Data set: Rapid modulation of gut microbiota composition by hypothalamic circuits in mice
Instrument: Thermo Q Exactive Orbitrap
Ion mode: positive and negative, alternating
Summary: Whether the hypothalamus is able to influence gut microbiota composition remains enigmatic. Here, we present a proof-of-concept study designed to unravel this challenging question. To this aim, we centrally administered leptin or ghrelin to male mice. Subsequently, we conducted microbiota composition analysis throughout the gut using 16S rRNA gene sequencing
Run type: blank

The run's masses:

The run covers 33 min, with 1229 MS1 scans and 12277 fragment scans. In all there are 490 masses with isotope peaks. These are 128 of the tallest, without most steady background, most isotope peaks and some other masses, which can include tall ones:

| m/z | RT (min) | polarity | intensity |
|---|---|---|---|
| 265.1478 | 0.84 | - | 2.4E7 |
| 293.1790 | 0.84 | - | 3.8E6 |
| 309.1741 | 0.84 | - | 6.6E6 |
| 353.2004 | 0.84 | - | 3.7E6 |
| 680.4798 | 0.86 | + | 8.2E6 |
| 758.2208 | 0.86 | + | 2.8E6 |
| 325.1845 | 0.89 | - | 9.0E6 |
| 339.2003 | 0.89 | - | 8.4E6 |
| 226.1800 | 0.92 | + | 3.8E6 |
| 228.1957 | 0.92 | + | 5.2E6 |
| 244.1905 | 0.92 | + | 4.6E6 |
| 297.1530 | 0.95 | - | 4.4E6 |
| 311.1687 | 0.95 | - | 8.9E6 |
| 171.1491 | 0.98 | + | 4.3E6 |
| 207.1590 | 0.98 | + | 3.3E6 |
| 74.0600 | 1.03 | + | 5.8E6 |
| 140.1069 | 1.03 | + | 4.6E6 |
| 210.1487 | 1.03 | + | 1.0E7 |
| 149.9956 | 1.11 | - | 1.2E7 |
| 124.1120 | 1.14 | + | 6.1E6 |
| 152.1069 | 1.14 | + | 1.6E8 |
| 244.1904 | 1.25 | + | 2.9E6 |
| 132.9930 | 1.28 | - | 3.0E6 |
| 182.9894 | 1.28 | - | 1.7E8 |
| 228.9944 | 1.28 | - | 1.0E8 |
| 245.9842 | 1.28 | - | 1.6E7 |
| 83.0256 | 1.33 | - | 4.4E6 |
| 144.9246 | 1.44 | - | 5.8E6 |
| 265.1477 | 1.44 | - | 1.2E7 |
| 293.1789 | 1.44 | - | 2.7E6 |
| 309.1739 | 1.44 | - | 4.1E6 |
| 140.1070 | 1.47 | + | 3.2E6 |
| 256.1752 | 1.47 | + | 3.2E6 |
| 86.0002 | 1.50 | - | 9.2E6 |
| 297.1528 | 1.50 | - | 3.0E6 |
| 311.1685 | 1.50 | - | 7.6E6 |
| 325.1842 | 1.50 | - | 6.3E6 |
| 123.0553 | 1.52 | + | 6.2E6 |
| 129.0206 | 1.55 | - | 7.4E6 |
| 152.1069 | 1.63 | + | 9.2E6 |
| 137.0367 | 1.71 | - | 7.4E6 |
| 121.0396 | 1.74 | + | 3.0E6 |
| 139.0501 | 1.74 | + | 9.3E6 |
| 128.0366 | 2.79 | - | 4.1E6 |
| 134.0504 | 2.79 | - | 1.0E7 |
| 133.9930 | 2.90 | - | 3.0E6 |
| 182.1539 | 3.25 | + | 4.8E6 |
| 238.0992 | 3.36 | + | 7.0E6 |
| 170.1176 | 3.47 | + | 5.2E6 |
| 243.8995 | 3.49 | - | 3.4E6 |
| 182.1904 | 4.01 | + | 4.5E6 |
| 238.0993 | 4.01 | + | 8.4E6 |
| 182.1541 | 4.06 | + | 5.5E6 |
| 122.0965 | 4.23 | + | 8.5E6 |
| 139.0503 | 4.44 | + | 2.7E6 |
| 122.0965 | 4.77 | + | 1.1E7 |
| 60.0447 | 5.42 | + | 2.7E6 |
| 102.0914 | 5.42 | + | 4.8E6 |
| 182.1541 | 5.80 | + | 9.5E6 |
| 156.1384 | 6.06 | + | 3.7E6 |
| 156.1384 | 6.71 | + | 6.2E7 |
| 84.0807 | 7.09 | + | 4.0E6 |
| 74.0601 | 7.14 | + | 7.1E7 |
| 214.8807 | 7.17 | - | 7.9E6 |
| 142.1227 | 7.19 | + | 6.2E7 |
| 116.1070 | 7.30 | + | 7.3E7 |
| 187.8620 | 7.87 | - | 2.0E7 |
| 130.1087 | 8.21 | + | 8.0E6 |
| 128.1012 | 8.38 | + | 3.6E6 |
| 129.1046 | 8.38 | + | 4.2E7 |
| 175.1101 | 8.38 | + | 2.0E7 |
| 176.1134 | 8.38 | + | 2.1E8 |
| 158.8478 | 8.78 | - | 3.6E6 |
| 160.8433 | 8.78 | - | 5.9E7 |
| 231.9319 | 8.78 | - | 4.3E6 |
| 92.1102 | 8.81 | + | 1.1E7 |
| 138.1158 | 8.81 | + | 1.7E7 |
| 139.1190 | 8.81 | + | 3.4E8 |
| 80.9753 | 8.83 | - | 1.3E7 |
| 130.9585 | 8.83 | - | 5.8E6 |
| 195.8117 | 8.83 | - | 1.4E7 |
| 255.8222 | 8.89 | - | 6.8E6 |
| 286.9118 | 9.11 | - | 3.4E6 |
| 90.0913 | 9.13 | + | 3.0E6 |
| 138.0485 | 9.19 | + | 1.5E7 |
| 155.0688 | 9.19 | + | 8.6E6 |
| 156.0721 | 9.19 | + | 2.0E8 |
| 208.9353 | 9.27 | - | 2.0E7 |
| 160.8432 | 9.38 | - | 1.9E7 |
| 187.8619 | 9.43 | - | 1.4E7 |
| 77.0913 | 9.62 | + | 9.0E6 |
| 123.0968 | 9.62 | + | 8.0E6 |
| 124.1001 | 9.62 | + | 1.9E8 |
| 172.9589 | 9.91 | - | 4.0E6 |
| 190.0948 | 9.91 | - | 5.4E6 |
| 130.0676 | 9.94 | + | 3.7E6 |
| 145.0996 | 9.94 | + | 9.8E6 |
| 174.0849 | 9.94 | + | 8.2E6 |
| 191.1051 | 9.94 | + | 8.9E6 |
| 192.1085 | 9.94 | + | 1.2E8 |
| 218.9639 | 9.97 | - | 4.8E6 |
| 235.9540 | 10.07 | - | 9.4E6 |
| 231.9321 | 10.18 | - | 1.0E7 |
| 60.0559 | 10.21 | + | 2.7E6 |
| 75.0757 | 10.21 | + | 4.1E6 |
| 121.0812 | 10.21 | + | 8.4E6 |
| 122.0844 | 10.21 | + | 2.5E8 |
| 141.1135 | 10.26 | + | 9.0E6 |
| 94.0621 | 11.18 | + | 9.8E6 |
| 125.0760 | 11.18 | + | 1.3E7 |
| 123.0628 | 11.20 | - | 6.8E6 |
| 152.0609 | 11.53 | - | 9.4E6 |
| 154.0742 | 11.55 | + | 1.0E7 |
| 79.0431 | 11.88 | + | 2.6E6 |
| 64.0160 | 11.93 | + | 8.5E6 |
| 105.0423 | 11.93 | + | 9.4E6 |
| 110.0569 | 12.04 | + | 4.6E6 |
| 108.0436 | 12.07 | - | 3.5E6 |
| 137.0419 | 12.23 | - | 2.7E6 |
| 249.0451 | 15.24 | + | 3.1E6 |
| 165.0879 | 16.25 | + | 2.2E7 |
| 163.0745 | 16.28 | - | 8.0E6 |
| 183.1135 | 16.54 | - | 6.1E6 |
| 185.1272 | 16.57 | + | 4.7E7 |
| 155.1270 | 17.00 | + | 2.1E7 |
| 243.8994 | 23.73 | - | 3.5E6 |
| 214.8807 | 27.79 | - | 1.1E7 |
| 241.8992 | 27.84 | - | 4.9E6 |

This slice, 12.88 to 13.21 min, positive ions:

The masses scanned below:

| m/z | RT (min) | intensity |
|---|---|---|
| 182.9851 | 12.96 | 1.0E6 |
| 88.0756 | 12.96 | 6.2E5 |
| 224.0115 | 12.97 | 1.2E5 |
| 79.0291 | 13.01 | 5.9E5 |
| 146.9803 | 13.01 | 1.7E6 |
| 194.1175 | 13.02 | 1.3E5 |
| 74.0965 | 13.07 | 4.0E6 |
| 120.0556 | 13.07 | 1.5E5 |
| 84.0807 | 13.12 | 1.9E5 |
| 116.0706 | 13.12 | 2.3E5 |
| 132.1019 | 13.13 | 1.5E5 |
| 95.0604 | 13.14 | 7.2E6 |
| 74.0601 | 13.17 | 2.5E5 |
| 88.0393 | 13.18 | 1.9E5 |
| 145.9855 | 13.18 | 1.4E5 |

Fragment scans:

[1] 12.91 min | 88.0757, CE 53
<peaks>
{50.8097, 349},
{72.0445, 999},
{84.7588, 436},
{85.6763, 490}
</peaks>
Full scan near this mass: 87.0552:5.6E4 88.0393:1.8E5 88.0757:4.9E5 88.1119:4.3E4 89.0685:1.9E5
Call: Ion formula C4H10NO+; adduct and structure open. A better scan would help confirm this. Much of the strong signal is not assigned to this ion.

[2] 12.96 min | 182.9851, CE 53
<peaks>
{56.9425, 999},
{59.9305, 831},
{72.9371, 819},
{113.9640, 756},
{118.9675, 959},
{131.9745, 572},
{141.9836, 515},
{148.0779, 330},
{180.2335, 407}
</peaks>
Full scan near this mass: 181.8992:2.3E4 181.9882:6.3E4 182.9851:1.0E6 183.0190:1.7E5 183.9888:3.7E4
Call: Reads as inorganic or metal-containing ion.

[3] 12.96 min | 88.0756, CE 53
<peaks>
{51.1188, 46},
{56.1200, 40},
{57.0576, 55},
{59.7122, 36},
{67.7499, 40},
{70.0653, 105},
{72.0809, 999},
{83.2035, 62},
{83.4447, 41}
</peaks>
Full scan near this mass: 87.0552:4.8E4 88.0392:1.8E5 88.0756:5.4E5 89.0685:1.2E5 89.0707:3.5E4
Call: Ion C4H10NO+, likely [M+H]+ of C4H9NO; structure open.

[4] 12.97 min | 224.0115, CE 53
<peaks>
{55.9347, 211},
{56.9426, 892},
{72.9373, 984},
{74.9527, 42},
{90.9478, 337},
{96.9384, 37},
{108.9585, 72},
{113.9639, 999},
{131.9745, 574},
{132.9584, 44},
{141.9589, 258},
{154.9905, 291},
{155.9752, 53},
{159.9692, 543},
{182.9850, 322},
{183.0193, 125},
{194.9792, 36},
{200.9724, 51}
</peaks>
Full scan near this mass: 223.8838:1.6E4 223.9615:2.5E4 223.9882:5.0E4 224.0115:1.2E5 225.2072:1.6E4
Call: Reads as inorganic or metal-containing ion.

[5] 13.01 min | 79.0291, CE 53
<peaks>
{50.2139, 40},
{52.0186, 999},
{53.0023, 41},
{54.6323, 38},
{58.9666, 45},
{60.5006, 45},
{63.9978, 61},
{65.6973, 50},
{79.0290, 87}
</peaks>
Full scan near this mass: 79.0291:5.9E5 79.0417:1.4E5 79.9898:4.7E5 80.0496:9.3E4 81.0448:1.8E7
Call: Ion C4H3N2+, likely [M+H]+ of C4H2N2; structure open.
Annotated peaks:
- 52.0186 = C3H2N+ (loss of HCN)
- 79.0290 = C4H3N2+ (precursor)

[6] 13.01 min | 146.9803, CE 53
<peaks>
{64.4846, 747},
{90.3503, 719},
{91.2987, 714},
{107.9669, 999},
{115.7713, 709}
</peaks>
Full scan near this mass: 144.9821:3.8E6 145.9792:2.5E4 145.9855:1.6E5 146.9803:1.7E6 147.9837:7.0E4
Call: Reads as inorganic or metal-containing ion. A better scan would help confirm this.

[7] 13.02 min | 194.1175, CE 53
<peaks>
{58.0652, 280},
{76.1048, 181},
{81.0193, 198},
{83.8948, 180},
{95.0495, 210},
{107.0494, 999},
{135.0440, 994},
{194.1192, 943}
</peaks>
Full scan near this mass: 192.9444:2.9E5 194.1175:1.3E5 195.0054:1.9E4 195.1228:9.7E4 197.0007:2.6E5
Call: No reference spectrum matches. No confident formula. Mass differences fit C3H9N to 135.0440.

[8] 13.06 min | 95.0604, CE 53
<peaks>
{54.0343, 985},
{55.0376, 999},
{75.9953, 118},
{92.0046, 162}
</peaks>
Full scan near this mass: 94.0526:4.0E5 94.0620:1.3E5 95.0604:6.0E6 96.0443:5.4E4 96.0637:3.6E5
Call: Ion formula C5H7N2+; adduct and structure open. May be an in-source fragment. Much of the strong signal is not assigned to this ion.

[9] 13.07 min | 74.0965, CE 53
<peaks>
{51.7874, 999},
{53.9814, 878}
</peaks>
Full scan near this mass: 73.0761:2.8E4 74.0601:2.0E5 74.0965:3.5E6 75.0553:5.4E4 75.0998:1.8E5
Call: Ion formula C4H12N+; adduct and structure open. A better scan would help confirm this. Much of the strong signal is not assigned to this ion.

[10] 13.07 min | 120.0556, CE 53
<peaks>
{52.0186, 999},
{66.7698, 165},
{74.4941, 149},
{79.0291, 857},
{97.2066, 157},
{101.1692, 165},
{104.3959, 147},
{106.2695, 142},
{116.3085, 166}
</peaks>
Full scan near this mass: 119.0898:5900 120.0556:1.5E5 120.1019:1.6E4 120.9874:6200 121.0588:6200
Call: Ion formula C6H6N3+; adduct and structure open.
Annotated peaks:
- 52.0186 = C3H2N+ (loss of C3H4N2)
- 79.0291 = C4H3N2+ (loss of C2H3N)

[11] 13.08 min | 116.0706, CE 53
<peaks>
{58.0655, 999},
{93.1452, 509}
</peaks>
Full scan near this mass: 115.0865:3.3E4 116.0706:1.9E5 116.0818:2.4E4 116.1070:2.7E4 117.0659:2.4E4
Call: Ion formula C5H10NO2+; adduct and structure open. A better scan would help confirm this.
Annotated peaks:
- 58.0655 = C3H8N+ (loss of C2H2O2)

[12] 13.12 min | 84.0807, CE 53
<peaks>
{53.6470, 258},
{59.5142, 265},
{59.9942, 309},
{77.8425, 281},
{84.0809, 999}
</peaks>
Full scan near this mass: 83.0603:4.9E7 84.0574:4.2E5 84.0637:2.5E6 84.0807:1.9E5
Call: Ion formula C5H10N+; adduct and structure open. May be an in-source fragment. Much of the strong signal is not assigned to this ion. The spectrum may be mixed.

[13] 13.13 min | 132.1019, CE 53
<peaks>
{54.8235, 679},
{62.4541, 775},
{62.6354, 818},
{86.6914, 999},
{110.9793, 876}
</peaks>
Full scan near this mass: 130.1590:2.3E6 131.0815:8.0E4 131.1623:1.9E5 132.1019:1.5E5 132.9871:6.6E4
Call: Ion formula C6H14NO2+; adduct and structure open. A better scan would help confirm this. Much of the strong signal is not assigned to this ion.

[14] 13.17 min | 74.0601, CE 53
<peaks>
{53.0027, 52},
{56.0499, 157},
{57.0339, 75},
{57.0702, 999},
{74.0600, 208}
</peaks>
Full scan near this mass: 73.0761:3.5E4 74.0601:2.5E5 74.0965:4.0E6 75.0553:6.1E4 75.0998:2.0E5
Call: Ion C3H8NO+, likely [M+H]+ of C3H7NO; structure open. The spectrum may be mixed.

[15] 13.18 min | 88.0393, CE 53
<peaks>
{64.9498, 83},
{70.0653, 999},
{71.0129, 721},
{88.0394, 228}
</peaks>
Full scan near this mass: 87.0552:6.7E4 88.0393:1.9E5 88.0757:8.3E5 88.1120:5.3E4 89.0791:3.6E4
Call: Ion formula C3H6NO2+; adduct and structure open. The spectrum may be mixed.

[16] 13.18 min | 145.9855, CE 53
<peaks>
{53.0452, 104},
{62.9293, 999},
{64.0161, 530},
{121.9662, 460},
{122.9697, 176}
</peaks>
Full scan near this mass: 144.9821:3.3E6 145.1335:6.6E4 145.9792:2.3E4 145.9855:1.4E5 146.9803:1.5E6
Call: Reads as inorganic or metal-containing ion.

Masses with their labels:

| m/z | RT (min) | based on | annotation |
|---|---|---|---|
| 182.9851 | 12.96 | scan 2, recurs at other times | probably an inorganic or metal-containing ion (perhaps background, or a peak's tail) |
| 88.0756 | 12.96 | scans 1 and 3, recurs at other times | probably C4H9NO [M+H]+ (perhaps background, or a peak's tail) |
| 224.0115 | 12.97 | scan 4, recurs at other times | probably an inorganic or metal-containing ion (perhaps background, or a peak's tail) |
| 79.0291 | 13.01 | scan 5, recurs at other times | probably C4H2N2 [M+H]+ (perhaps background, or a peak's tail) |
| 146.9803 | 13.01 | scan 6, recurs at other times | probably an inorganic or metal-containing ion (perhaps background, or a peak's tail) |
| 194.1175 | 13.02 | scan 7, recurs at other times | unlabelled (perhaps background, or a peak's tail) |
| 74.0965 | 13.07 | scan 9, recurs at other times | probably C4H12N+ (the spectrum may be mixed) (perhaps background, or a peak's tail) |
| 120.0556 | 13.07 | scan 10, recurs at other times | C6H6N3+ (perhaps background, or a peak's tail) |
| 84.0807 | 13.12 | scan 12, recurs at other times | probably C5H10N+ (the spectrum may be mixed) (perhaps background, or a peak's tail) |
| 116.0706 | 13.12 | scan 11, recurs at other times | probably C5H10NO2+ (perhaps background, or a peak's tail) |
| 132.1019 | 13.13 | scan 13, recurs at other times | probably C6H14NO2+ (the spectrum may be mixed) (perhaps background, or a peak's tail) |
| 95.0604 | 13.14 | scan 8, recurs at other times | probably C5H7N2+ (the spectrum may be mixed) (perhaps background, or a peak's tail) |
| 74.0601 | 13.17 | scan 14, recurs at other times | probably C3H7NO [M+H]+ (the spectrum may be mixed) (perhaps background, or a peak's tail) |
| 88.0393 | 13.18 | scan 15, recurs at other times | probably C3H6NO2+ (the spectrum may be mixed) (perhaps background, or a peak's tail) |
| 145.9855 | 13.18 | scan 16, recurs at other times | probably an inorganic or metal-containing ion (perhaps background, or a peak's tail) |